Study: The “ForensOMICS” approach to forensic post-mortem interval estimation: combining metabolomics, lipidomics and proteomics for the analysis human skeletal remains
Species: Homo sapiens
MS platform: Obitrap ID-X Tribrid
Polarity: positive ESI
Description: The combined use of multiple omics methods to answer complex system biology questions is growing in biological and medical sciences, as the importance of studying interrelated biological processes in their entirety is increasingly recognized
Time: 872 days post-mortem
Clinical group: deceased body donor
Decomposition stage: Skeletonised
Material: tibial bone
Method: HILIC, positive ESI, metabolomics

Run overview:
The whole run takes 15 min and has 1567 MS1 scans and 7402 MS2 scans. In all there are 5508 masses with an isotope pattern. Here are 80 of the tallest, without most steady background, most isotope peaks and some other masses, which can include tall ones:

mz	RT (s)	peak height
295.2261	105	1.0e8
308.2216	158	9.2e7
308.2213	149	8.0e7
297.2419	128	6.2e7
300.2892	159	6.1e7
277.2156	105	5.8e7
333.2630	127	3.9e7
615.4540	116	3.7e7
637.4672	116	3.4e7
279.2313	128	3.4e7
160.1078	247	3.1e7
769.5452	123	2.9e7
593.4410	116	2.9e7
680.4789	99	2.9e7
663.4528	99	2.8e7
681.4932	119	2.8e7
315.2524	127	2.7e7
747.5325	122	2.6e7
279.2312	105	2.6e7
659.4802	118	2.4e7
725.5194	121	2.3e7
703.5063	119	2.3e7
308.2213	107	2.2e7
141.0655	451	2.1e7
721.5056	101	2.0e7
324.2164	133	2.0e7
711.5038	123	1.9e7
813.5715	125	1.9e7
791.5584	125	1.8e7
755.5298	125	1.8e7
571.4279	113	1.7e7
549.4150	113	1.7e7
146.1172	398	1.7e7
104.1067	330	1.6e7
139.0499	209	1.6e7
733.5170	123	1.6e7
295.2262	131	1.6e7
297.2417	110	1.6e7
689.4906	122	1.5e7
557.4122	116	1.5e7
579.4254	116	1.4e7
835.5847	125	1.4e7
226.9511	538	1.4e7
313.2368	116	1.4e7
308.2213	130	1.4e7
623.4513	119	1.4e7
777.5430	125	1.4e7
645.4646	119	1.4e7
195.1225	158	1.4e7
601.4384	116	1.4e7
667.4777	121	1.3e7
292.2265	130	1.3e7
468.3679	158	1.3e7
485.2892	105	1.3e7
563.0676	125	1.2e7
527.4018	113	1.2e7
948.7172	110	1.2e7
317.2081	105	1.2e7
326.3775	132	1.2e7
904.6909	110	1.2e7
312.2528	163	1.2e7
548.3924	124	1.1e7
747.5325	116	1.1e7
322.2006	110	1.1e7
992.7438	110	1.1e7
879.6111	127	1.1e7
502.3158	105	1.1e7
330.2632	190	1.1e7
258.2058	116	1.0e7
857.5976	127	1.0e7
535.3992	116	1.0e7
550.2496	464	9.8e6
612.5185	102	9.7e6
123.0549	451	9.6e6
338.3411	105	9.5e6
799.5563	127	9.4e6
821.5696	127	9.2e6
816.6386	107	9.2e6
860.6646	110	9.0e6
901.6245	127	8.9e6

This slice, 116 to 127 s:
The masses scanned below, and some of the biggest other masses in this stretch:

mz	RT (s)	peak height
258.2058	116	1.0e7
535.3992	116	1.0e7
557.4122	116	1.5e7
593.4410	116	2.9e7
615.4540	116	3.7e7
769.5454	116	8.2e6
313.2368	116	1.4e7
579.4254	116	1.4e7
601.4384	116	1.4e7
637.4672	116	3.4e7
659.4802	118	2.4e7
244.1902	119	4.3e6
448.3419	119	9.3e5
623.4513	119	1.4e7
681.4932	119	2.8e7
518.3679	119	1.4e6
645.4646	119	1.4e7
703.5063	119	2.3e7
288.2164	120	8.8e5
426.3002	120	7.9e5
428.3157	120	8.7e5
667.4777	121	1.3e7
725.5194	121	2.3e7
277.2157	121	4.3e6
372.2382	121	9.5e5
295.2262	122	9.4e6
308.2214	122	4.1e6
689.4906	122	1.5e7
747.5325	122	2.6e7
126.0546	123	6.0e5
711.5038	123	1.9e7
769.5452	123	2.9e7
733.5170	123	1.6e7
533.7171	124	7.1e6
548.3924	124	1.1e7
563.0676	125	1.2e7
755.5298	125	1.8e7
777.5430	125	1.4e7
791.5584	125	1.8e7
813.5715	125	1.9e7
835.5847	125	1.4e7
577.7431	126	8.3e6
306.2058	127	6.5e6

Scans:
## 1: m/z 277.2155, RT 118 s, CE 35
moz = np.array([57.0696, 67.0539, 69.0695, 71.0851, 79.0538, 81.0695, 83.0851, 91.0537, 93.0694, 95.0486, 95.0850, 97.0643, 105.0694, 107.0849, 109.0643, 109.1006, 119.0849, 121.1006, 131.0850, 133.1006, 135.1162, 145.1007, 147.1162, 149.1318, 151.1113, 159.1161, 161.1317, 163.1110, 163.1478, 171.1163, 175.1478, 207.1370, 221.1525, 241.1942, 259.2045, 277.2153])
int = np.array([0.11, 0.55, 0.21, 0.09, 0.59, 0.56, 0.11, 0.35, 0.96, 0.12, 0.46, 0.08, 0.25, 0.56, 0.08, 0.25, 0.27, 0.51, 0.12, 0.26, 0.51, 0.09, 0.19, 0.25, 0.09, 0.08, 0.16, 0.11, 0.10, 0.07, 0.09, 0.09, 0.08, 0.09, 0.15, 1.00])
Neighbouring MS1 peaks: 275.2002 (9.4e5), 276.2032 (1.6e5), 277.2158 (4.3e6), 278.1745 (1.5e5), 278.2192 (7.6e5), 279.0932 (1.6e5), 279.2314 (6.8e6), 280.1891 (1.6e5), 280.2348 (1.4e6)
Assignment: Ion formula C18H29O2+; adduct and structure open.
Assigned peaks:
57.0696 C4H9+
67.0539 C5H7+
69.0695 C5H9+
71.0851 C5H11+
79.0538 C6H7+ (loss of C12H22O2)
81.0695 C6H9+ (loss of C12H20O2)
83.0851 C6H11+ (loss of C12H18O2)
91.0537 C7H7+ (loss of C11H22O2)
93.0694 C7H9+ (loss of C11H20O2)
95.0486 C6H7O+ (loss of C12H22O)
95.0850 C7H11+ (loss of C11H18O2)
97.0643 C6H9O+ (loss of C12H20O)
105.0694 C8H9+ (loss of C10H20O2)
107.0849 C8H11+ (loss of C10H18O2)
109.0643 C7H9O+ (loss of C11H20O)
109.1006 C8H13+ (loss of C10H16O2)
119.0849 C9H11+ (loss of C9H18O2)
121.1006 C9H13+ (loss of C9H16O2)
131.0850 C10H11+ (loss of C8H18O2)
133.1006 C10H13+ (loss of C8H16O2)
135.1162 C10H15+ (loss of C8H14O2)
145.1007 C11H13+ (loss of C7H16O2)
147.1162 C11H15+ (loss of C7H14O2)
149.1318 C11H17+ (loss of C7H12O2)
151.1113 C10H15O+ (loss of C8H14O)
159.1161 C12H15+ (loss of C6H14O2)
161.1317 C12H17+ (loss of C6H12O2)
163.1110 C11H15O+ (loss of C7H14O)
163.1478 C12H19+ (loss of C6H10O2)
175.1478 C13H19+ (loss of C5H10O2)
207.1370 C13H19O2+ (loss of C5H10)
221.1525 C14H21O2+ (loss of C4H8)
241.1942 C18H25+ (loss of 2 H2O)
259.2045 C18H27O+ (loss of H2O)
277.2153 precursor

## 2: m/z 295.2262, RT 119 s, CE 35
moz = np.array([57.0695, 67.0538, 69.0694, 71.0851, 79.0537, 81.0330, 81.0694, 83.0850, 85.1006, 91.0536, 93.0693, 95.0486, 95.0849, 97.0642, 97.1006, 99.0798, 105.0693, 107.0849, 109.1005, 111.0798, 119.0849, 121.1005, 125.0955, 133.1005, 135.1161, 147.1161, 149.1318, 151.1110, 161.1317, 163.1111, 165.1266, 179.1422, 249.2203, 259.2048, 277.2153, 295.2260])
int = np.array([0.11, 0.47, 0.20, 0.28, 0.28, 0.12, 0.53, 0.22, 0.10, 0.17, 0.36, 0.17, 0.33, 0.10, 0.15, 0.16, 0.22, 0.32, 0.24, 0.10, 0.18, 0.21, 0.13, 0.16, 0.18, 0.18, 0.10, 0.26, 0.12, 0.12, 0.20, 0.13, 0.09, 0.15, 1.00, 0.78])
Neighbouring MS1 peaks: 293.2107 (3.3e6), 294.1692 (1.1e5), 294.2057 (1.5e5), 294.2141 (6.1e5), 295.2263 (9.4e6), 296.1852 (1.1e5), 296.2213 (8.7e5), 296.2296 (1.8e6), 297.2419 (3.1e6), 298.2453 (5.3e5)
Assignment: Ion formula C18H31O3+; adduct and structure open.
Assigned peaks:
57.0695 C4H9+
67.0538 C5H7+
69.0694 C5H9+
71.0851 C5H11+
79.0537 C6H7+
81.0330 C5H5O+
81.0694 C6H9+
83.0850 C6H11+
85.1006 C6H13+
91.0536 C7H7+
93.0693 C7H9+
95.0486 C6H7O+
95.0849 C7H11+
97.0642 C6H9O+ (loss of C12H22O2)
97.1006 C7H13+ (loss of C11H18O3)
99.0798 C6H11O+ (loss of C12H20O2)
105.0693 C8H9+ (loss of C10H22O3)
107.0849 C8H11+ (loss of C10H20O3)
109.1005 C8H13+ (loss of C10H18O3)
111.0798 C7H11O+ (loss of C11H20O2)
119.0849 C9H11+ (loss of C9H20O3)
121.1005 C9H13+ (loss of C9H18O3)
125.0955 C8H13O+ (loss of C10H18O2)
133.1005 C10H13+ (loss of C8H18O3)
135.1161 C10H15+ (loss of C8H16O3)
147.1161 C11H15+ (loss of C7H16O3)
149.1318 C11H17+ (loss of C7H14O3)
151.1110 C10H15O+ (loss of C8H16O2)
161.1317 C12H17+ (loss of C6H14O3)
163.1111 C11H15O+ (loss of C7H16O2)
165.1266 C11H17O+ (loss of C7H14O2)
179.1422 C12H19O+ (loss of C6H12O2)
249.2203 C17H29O+ (loss of CH2O2)
259.2048 C18H27O+ (loss of 2 H2O)
277.2153 C18H29O2+ (loss of H2O)
295.2260 precursor

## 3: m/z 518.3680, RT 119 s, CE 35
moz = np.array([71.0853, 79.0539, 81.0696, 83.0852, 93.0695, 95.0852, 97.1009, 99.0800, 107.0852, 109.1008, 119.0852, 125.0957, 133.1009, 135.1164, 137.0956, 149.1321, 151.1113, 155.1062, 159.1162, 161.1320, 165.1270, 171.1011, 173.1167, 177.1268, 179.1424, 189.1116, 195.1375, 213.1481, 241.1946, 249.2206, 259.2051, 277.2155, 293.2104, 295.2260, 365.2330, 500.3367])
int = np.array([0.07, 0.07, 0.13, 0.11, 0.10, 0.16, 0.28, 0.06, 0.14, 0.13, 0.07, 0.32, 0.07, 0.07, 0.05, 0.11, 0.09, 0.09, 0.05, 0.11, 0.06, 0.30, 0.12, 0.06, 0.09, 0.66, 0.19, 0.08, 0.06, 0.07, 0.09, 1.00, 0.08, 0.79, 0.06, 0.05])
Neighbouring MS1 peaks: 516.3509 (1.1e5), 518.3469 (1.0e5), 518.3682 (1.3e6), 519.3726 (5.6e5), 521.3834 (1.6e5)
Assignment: Level 4: C27H52NO8+.
Assigned peaks:
71.0853 C5H11+
79.0539 C6H7+
81.0696 C6H9+
83.0852 C6H11+
93.0695 C7H9+
95.0852 C7H11+
97.1009 C7H13+
99.0800 C6H11O+
107.0852 C8H11+
109.1008 C8H13+
119.0852 C9H11+
125.0957 C8H13O+
133.1009 C10H13+
135.1164 C10H15+
137.0956 C9H13O+
149.1321 C11H17+
151.1113 C10H15O+
155.1062 C9H15O2+
159.1162 C12H15+
161.1320 C12H17+
165.1270 C11H17O+
171.1011 C9H15O3+
173.1167 C9H17O3+
177.1268 C12H17O+
179.1424 C12H19O+
189.1116 C9H17O4+
195.1375 C12H19O2+
213.1481 C12H21O3+
241.1946 C18H25+
249.2206 C17H29O+
259.2051 C18H27O+
277.2155 C18H29O2+
295.2260 C18H31O3+

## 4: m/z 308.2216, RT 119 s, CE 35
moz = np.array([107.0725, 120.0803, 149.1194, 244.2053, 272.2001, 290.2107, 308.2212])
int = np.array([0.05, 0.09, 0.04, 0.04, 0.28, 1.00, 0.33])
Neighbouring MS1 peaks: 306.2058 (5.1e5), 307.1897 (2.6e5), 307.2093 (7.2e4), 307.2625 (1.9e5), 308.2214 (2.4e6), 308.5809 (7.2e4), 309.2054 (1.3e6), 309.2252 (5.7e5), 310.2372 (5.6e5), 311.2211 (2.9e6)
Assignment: Ion formula C18H30NO3+; adduct and structure open. Possibly formed in the source.
Assigned peaks:
120.0803 C8H10N+ (loss of C10H20O3)
244.2053 C17H26N+ (loss of CH2O2 + H2O)
272.2001 C18H26NO+ (loss of 2 H2O)
290.2107 C18H28NO2+ (loss of H2O)
308.2212 precursor

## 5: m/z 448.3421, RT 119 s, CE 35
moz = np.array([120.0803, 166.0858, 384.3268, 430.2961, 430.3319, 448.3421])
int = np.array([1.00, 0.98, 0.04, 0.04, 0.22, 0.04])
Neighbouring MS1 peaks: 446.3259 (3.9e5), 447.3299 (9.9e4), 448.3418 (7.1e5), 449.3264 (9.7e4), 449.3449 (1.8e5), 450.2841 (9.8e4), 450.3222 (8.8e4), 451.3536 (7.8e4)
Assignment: Ion formula C27H46NO4+; adduct and structure open. Likely class: Carboxylic acids and derivatives.
Assigned peaks:
120.0803 C8H10N+
166.0858 C9H12NO2+
448.3421 precursor

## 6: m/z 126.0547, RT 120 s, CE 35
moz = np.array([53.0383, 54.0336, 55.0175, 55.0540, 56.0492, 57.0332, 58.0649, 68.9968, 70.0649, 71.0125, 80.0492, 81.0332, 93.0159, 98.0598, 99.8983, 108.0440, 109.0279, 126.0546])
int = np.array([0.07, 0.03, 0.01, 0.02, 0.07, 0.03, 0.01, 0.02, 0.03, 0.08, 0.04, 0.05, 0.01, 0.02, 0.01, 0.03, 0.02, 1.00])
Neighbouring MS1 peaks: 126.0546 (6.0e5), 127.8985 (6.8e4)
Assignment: Ion C6H8NO2+, likely [M+H]+ of C6H7NO2; structure open.
Ranked candidates for C6H7NO2 [M+H]+:
2-methyl-4H-1,4-oxazepin-5-one, CC1=CNC(=O)C=CO1, p=6%
Cc1occc(=O)c1N (in silico), p=4%
Cc1c(N)occc1=O (in silico), p=3%
none of these, p=87%
Assigned peaks:
53.0383 C4H5+ (loss of C2H3NO2)
54.0336 C3H4N+ (loss of C3H4O2)
55.0175 C3H3O+ (loss of C3H5NO)
55.0540 C4H7+ (loss of C2HNO2)
56.0492 C3H6N+ (loss of C3H2O2)
57.0332 C3H5O+ (loss of C3H3NO)
68.9968 C3HO2+ (loss of C3H7N)
70.0649 C4H8N+ (loss of C2O2)
71.0125 C3H3O2+ (loss of C3H5N)
80.0492 C5H6N+ (loss of CH2O2)
81.0332 C5H5O+ (loss of CH3NO)
98.0598 C5H8NO+ (loss of CO)
108.0440 C6H6NO+ (loss of H2O)
109.0279 C6H5O2+ (loss of NH3)
126.0546 precursor

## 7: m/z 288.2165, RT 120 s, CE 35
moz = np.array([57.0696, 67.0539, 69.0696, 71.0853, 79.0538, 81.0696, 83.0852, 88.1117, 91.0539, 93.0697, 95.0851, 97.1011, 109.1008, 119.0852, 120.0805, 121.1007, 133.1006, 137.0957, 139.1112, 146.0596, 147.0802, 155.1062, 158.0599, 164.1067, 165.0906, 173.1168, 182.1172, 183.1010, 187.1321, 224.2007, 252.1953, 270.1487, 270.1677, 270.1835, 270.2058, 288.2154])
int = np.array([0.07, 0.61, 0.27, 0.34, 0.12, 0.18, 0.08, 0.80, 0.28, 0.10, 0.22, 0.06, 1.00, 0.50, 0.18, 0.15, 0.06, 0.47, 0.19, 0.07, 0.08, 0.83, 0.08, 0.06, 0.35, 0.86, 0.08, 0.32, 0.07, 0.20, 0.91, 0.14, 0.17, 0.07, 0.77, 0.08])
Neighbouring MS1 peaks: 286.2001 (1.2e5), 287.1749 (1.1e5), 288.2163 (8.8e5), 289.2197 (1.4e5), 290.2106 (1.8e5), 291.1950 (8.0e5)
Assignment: Ion formula C15H30NO4+; adduct and structure open.
Assigned peaks:
57.0696 C4H9+
67.0539 C5H7+
69.0696 C5H9+
71.0853 C5H11+
79.0538 C6H7+
81.0696 C6H9+
83.0852 C6H11+
88.1117 C5H14N+
91.0539 C7H7+
93.0697 C7H9+
95.0851 C7H11+ (loss of C8H19NO4)
97.1011 C7H13+ (loss of C8H17NO4)
109.1008 C8H13+ (loss of C7H17NO4)
119.0852 C9H11+
120.0805 C8H10N+
121.1007 C9H13+
133.1006 C10H13+
137.0957 C9H13O+
139.1112 C9H15O+ (loss of C6H15NO3)
147.0802 C10H11O+
155.1062 C9H15O2+ (loss of C6H15NO2)
173.1168 C9H17O3+ (loss of C6H13NO)
187.1321 C10H19O3+ (loss of C5H11NO)
224.2007 C14H26NO+ (loss of CH2O2 + H2O)
252.1953 C15H26NO2+ (loss of 2 H2O)
270.2058 C15H28NO3+ (loss of H2O)
288.2154 precursor

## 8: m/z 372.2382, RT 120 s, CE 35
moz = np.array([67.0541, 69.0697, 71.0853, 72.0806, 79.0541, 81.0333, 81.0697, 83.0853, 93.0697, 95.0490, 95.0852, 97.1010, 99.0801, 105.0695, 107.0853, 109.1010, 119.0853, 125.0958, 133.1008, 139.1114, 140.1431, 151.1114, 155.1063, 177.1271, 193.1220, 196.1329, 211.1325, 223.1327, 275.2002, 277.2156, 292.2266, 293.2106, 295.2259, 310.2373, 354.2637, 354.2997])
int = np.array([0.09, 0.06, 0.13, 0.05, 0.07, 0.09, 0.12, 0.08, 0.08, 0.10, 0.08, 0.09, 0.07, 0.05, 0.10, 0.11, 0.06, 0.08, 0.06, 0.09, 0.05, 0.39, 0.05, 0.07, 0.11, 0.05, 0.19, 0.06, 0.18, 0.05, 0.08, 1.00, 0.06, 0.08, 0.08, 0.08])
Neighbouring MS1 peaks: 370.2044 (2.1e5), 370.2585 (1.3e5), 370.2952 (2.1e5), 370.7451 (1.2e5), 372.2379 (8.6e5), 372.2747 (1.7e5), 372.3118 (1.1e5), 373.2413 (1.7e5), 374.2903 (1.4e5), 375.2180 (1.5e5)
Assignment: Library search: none. Ranked ion formulas (unconfirmed): C19H34NO6+ 0.56. Assuming C19H34NO6+: assigned ions: 310.2373 C18H32NO3+, 295.2259 C18H31O3+, 293.2106 C18H29O3+, 292.2266 C18H30NO2+, 277.2156 C18H29O2+, 275.2002 C18H27O2+, 223.1327 C13H19O3+, 211.1325 C12H19O3+, 196.1329 C11H18NO2+, 193.1220 C12H17O2+, 177.1271 C12H17O+, 155.1063 C9H15O2+, 151.1114 C10H15O+, 139.1114 C9H15O+, 133.1008 C10H13+, 125.0958 C8H13O+, 119.0853 C9H11+, 109.1010 C8H13+, 107.0853 C8H11+, 105.0695 C8H9+, 99.0801 C6H11O+, 97.1010 C7H13+, 95.0852 C7H11+, 95.0490 C6H7O+, 93.0697 C7H9+, 83.0853 C6H11+, 81.0697 C6H9+, 81.0333 C5H5O+, 79.0541 C6H7+, 71.0853 C5H11+, 69.0697 C5H9+, 67.0541 C5H7+.

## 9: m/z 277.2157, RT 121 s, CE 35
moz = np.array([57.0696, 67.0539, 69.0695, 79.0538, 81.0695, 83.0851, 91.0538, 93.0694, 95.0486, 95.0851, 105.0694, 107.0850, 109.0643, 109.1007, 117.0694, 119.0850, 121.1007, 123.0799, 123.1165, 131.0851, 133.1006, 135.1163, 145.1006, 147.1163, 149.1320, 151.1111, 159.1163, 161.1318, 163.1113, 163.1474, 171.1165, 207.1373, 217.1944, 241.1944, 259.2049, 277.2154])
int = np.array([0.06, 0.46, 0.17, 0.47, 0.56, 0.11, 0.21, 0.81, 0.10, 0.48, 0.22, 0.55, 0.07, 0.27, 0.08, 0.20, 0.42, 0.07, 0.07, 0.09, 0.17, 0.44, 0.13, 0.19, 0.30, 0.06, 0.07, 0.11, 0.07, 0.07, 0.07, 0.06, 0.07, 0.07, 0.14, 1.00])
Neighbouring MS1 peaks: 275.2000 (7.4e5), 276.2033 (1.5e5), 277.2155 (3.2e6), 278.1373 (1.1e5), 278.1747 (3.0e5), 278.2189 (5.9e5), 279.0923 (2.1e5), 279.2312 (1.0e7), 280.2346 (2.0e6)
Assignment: Ion formula C18H29O2+; adduct and structure open.
Assigned peaks:
57.0696 C4H9+
67.0539 C5H7+
69.0695 C5H9+
79.0538 C6H7+ (loss of C12H22O2)
81.0695 C6H9+ (loss of C12H20O2)
83.0851 C6H11+ (loss of C12H18O2)
91.0538 C7H7+ (loss of C11H22O2)
93.0694 C7H9+ (loss of C11H20O2)
95.0486 C6H7O+ (loss of C12H22O)
95.0851 C7H11+ (loss of C11H18O2)
105.0694 C8H9+ (loss of C10H20O2)
107.0850 C8H11+ (loss of C10H18O2)
109.0643 C7H9O+ (loss of C11H20O)
109.1007 C8H13+ (loss of C10H16O2)
117.0694 C9H9+ (loss of C9H20O2)
119.0850 C9H11+ (loss of C9H18O2)
121.1007 C9H13+ (loss of C9H16O2)
123.0799 C8H11O+ (loss of C10H18O)
123.1165 C9H15+ (loss of C9H14O2)
131.0851 C10H11+ (loss of C8H18O2)
133.1006 C10H13+ (loss of C8H16O2)
135.1163 C10H15+ (loss of C8H14O2)
145.1006 C11H13+ (loss of C7H16O2)
147.1163 C11H15+ (loss of C7H14O2)
149.1320 C11H17+ (loss of C7H12O2)
151.1111 C10H15O+ (loss of C8H14O)
159.1163 C12H15+ (loss of C6H14O2)
161.1318 C12H17+ (loss of C6H12O2)
163.1113 C11H15O+ (loss of C7H14O)
163.1474 C12H19+ (loss of C6H10O2)
207.1373 C13H19O2+ (loss of C5H10)
217.1944 C16H25+ (loss of C2H4O2)
241.1944 C18H25+ (loss of 2 H2O)
259.2049 C18H27O+ (loss of H2O)
277.2154 precursor

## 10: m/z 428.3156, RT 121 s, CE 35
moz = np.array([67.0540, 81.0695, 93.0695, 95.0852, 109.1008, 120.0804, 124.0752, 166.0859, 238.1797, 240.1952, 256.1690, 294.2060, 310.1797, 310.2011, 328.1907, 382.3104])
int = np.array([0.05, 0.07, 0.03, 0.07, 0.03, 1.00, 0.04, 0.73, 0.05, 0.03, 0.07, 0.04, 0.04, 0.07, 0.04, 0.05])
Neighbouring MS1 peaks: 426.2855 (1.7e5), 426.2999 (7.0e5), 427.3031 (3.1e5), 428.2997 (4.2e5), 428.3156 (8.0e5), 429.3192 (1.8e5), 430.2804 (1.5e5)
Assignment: Ion C27H42NO3+, likely [M+H]+ of C27H41NO3; structure open. Likely class: Carboxylic acids and derivatives.
Assigned peaks:
67.0540 C5H7+
81.0695 C6H9+
95.0852 C7H11+
120.0804 C8H10N+
166.0859 C9H12NO2+
238.1797 C14H24NO2+ (loss of C13H18O)
256.1690 C17H22NO+ (loss of C10H20O2)
294.2060 C17H28NO3+ (loss of C10H14)

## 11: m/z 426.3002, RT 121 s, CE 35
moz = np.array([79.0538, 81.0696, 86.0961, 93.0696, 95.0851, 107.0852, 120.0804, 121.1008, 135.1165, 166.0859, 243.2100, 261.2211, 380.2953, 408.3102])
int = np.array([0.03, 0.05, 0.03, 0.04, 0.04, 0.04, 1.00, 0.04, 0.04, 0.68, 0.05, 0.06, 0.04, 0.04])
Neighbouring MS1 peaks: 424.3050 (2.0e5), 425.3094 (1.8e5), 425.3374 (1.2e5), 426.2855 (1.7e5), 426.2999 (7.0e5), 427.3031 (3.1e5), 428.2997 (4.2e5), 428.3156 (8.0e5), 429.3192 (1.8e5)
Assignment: Ion C27H40NO3+, likely [M+H]+ of C27H39NO3; structure open. Likely class: Carboxylic acids and derivatives.
Assigned peaks:
81.0696 C6H9+
93.0696 C7H9+
95.0851 C7H11+
120.0804 C8H10N+
166.0859 C9H12NO2+
243.2100 C18H27+ (loss of C9H13NO3)
261.2211 C18H29O+ (loss of C9H11NO2)

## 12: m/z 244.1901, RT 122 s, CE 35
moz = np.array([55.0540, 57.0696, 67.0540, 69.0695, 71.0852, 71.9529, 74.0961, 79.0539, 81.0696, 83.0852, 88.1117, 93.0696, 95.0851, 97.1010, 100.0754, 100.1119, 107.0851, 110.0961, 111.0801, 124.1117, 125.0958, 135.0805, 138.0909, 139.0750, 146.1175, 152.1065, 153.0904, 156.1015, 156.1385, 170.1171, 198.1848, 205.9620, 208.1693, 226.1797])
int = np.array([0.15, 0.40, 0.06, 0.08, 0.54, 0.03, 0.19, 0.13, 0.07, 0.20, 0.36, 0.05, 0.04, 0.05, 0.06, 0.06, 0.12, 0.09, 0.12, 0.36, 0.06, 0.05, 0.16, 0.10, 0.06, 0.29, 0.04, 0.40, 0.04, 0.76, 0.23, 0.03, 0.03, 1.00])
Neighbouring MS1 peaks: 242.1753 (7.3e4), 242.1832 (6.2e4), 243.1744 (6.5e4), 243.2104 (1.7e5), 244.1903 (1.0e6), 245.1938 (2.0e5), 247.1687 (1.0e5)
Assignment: Ion C13H26NO3+, likely [M+H]+ of C13H25NO3; structure open. Likely class: Fatty Acyls.
Ranked candidates for C13H25NO3 [M+H]+:
9-(butylamino)-9-oxononanoic acid, CCCCNC(=O)CCCCCCCC(=O)O, p=18%
8-oxo-8-(pentylamino)octanoic acid, CCCCCNC(=O)CCCCCCC(=O)O, p=8%
CC(C)CNC(=O)CCCCCCCC(=O)O (in silico), p=5%
CCC(C)CNC(=O)CCCCCCC(=O)O (in silico), p=3%
none of these, p=66%
Assigned peaks:
55.0540 C4H7+ (loss of C9H19NO3)
57.0696 C4H9+ (loss of C9H17NO3)
67.0540 C5H7+ (loss of C8H19NO3)
69.0695 C5H9+ (loss of C8H17NO3)
71.0852 C5H11+ (loss of C8H15NO3)
74.0961 C4H12N+ (loss of C9H14O3)
79.0539 C6H7+
81.0696 C6H9+ (loss of C7H17NO3)
83.0852 C6H11+ (loss of C7H15NO3)
88.1117 C5H14N+ (loss of C8H12O3)
93.0696 C7H9+
97.1010 C7H13+ (loss of C6H13NO3)
100.0754 C5H10NO+ (loss of C8H16O2)
100.1119 C6H14N+ (loss of C7H12O3)
107.0851 C8H11+
110.0961 C7H12N+ (loss of C6H14O3)
111.0801 C7H11O+ (loss of C6H15NO2)
124.1117 C8H14N+ (loss of C5H12O3)
125.0958 C8H13O+ (loss of C5H13NO2)
146.1175 C7H16NO2+ (loss of C6H10O)
156.1015 C8H14NO2+ (loss of C5H12O)
170.1171 C9H16NO2+ (loss of C4H10O)
198.1848 C12H24NO+ (loss of CH2O2)
226.1797 C13H24NO2+ (loss of H2O)

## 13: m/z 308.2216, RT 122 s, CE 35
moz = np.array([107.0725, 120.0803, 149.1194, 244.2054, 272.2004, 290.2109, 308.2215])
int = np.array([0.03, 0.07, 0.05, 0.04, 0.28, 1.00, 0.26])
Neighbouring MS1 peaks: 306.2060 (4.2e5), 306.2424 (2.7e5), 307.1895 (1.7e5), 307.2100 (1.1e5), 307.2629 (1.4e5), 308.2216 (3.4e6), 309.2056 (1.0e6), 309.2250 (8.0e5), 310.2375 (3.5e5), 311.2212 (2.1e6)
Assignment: Ion formula C18H30NO3+; adduct and structure open. Possibly formed in the source.
Assigned peaks:
120.0803 C8H10N+ (loss of C10H20O3)
272.2004 C18H26NO+ (loss of 2 H2O)
290.2109 C18H28NO2+ (loss of H2O)
308.2215 precursor

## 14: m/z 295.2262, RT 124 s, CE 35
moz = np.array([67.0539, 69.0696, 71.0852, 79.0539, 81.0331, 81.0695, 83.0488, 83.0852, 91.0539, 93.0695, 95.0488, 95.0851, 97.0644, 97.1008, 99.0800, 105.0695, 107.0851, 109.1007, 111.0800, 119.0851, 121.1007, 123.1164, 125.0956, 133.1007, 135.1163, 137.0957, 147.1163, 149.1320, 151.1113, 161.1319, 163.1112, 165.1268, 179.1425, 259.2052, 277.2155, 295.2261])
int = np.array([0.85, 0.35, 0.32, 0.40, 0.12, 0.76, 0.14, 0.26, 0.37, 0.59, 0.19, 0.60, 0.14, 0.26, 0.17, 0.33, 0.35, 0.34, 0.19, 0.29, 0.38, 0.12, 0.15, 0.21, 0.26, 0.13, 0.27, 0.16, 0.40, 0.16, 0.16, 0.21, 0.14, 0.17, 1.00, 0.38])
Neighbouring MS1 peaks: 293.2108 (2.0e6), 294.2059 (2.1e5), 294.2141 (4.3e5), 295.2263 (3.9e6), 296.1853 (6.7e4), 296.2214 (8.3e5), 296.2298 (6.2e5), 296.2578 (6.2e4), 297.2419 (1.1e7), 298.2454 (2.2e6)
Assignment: Ion formula C18H31O3+; adduct and structure open.
Assigned peaks:
67.0539 C5H7+
69.0696 C5H9+
71.0852 C5H11+
79.0539 C6H7+
81.0331 C5H5O+
81.0695 C6H9+
83.0488 C5H7O+
83.0852 C6H11+
91.0539 C7H7+
93.0695 C7H9+
95.0488 C6H7O+
95.0851 C7H11+
97.0644 C6H9O+ (loss of C12H22O2)
97.1008 C7H13+ (loss of C11H18O3)
99.0800 C6H11O+ (loss of C12H20O2)
105.0695 C8H9+ (loss of C10H22O3)
107.0851 C8H11+ (loss of C10H20O3)
109.1007 C8H13+ (loss of C10H18O3)
111.0800 C7H11O+ (loss of C11H20O2)
119.0851 C9H11+ (loss of C9H20O3)
121.1007 C9H13+ (loss of C9H18O3)
123.1164 C9H15+ (loss of C9H16O3)
125.0956 C8H13O+ (loss of C10H18O2)
133.1007 C10H13+ (loss of C8H18O3)
135.1163 C10H15+ (loss of C8H16O3)
137.0957 C9H13O+ (loss of C9H18O2)
147.1163 C11H15+ (loss of C7H16O3)
149.1320 C11H17+ (loss of C7H14O3)
151.1113 C10H15O+ (loss of C8H16O2)
161.1319 C12H17+ (loss of C6H14O3)
163.1112 C11H15O+ (loss of C7H16O2)
165.1268 C11H17O+ (loss of C7H14O2)
179.1425 C12H19O+ (loss of C6H12O2)
259.2052 C18H27O+ (loss of 2 H2O)
277.2155 C18H29O2+ (loss of H2O)
295.2261 precursor

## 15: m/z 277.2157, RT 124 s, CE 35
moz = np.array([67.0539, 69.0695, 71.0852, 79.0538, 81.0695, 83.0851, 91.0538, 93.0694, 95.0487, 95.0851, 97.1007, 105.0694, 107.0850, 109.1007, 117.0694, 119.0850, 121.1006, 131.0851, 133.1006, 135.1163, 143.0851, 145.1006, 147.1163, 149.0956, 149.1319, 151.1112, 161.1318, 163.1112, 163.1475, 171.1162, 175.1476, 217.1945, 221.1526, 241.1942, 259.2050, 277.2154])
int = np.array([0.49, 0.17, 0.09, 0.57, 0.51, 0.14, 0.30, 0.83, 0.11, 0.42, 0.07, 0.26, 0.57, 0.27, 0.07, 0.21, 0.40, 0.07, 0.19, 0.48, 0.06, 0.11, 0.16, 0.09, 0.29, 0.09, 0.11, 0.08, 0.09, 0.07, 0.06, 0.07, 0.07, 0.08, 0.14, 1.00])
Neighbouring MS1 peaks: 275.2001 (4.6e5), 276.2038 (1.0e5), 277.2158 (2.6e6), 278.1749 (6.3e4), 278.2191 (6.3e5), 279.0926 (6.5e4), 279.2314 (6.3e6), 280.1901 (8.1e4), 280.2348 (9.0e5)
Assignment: Ion formula C18H29O2+; adduct and structure open.
Assigned peaks:
67.0539 C5H7+
69.0695 C5H9+
71.0852 C5H11+
79.0538 C6H7+ (loss of C12H22O2)
81.0695 C6H9+ (loss of C12H20O2)
83.0851 C6H11+ (loss of C12H18O2)
91.0538 C7H7+ (loss of C11H22O2)
93.0694 C7H9+ (loss of C11H20O2)
95.0487 C6H7O+ (loss of C12H22O)
95.0851 C7H11+ (loss of C11H18O2)
97.1007 C7H13+ (loss of C11H16O2)
105.0694 C8H9+ (loss of C10H20O2)
107.0850 C8H11+ (loss of C10H18O2)
109.1007 C8H13+ (loss of C10H16O2)
117.0694 C9H9+ (loss of C9H20O2)
119.0850 C9H11+ (loss of C9H18O2)
121.1006 C9H13+ (loss of C9H16O2)
131.0851 C10H11+ (loss of C8H18O2)
133.1006 C10H13+ (loss of C8H16O2)
135.1163 C10H15+ (loss of C8H14O2)
143.0851 C11H11+
145.1006 C11H13+ (loss of C7H16O2)
147.1163 C11H15+ (loss of C7H14O2)
149.0956 C10H13O+ (loss of C8H16O)
149.1319 C11H17+ (loss of C7H12O2)
151.1112 C10H15O+ (loss of C8H14O)
161.1318 C12H17+ (loss of C6H12O2)
163.1112 C11H15O+ (loss of C7H14O)
163.1475 C12H19+ (loss of C6H10O2)
175.1476 C13H19+ (loss of C5H10O2)
217.1945 C16H25+ (loss of C2H4O2)
221.1526 C14H21O2+ (loss of C4H8)
241.1942 C18H25+ (loss of 2 H2O)
259.2050 C18H27O+ (loss of H2O)
277.2154 precursor

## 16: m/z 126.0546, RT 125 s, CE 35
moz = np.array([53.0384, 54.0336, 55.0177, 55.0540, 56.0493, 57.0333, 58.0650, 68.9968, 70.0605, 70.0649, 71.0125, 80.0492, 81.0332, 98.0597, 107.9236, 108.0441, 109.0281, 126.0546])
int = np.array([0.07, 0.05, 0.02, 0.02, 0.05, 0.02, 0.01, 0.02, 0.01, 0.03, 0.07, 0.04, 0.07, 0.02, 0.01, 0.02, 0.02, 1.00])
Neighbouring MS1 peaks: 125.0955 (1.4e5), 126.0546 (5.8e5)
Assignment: Ion C6H8NO2+, likely [M+H]+ of C6H7NO2; structure open.
Ranked candidates for C6H7NO2 [M+H]+:
2-methyl-4H-1,4-oxazepin-5-one, CC1=CNC(=O)C=CO1, p=6%
Cc1occc(=O)c1N (in silico), p=4%
Cc1c(N)occc1=O (in silico), p=3%
none of these, p=87%
Assigned peaks:
53.0384 C4H5+ (loss of C2H3NO2)
54.0336 C3H4N+ (loss of C3H4O2)
55.0177 C3H3O+ (loss of C3H5NO)
55.0540 C4H7+ (loss of C2HNO2)
56.0493 C3H6N+ (loss of C3H2O2)
57.0333 C3H5O+ (loss of C3H3NO)
68.9968 C3HO2+ (loss of C3H7N)
70.0649 C4H8N+ (loss of C2O2)
71.0125 C3H3O2+ (loss of C3H5N)
80.0492 C5H6N+ (loss of CH2O2)
81.0332 C5H5O+ (loss of CH3NO)
98.0597 C5H8NO+ (loss of CO)
108.0441 C6H6NO+ (loss of H2O)
109.0281 C6H5O2+ (loss of NH3)
126.0546 precursor

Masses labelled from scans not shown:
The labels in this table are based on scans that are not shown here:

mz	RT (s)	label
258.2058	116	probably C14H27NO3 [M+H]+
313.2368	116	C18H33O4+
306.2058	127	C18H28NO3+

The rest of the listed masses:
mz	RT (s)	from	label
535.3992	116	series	likely an ethoxylated polymer, in a series 44.026 Da apart in neutral mass
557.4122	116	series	likely an ethoxylated polymer, in a series 44.026 Da apart in neutral mass
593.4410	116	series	likely an ethoxylated polymer, in a series 44.026 Da apart in neutral mass
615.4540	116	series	likely an ethoxylated polymer, in a series 44.026 Da apart in neutral mass
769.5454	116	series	likely an ethoxylated polymer, in a series 44.026 Da apart in neutral mass
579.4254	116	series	likely an ethoxylated polymer, in a series 44.026 Da apart in neutral mass
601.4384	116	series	likely an ethoxylated polymer, in a series 44.026 Da apart in neutral mass
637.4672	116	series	likely an ethoxylated polymer, in a series 44.026 Da apart in neutral mass
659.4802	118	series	likely an ethoxylated polymer, in a series 44.026 Da apart in neutral mass
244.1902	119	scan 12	probably C13H25NO3 [M+H]+
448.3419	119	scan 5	C27H46NO4+
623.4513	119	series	likely an ethoxylated polymer, in a series 44.026 Da apart in neutral mass
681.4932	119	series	likely an ethoxylated polymer, in a series 44.026 Da apart in neutral mass
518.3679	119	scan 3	C27H52NO8+
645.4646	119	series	likely an ethoxylated polymer, in a series 44.026 Da apart in neutral mass
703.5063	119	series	likely an ethoxylated polymer, in a series 44.026 Da apart in neutral mass
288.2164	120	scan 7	C15H30NO4+
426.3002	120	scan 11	probably C27H39NO3 [M+H]+
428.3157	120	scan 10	probably C27H41NO3 [M+H]+
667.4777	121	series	likely an ethoxylated polymer, in a series 44.026 Da apart in neutral mass
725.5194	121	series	likely an ethoxylated polymer, in a series 44.026 Da apart in neutral mass
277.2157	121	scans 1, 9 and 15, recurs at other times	C18H29O2+ (perhaps background, or a peak's tail)
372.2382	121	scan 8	unknown
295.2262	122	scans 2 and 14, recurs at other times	C18H31O3+ (perhaps background, or a peak's tail)
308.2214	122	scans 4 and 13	C18H30NO3+
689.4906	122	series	likely an ethoxylated polymer, in a series 44.026 Da apart in neutral mass
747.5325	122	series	likely an ethoxylated polymer, in a series 44.026 Da apart in neutral mass
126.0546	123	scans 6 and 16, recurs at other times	probably C6H7NO2 [M+H]+ (perhaps background, or a peak's tail)
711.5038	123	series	likely an ethoxylated polymer, in a series 44.026 Da apart in neutral mass
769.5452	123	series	likely an ethoxylated polymer, in a series 44.026 Da apart in neutral mass
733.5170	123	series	likely an ethoxylated polymer, in a series 44.026 Da apart in neutral mass
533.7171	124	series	likely an ethoxylated polymer, in a series 44.026 Da apart in neutral mass
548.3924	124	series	likely an ethoxylated polymer, in a series 44.026 Da apart in neutral mass
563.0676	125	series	likely an ethoxylated polymer, in a series 44.026 Da apart in neutral mass
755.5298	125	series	likely an ethoxylated polymer, in a series 44.026 Da apart in neutral mass
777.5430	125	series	likely an ethoxylated polymer, in a series 44.026 Da apart in neutral mass
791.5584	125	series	likely an ethoxylated polymer, in a series 44.026 Da apart in neutral mass
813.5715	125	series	likely an ethoxylated polymer, in a series 44.026 Da apart in neutral mass
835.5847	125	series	likely an ethoxylated polymer, in a series 44.026 Da apart in neutral mass
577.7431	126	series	likely an ethoxylated polymer, in a series 44.026 Da apart in neutral mass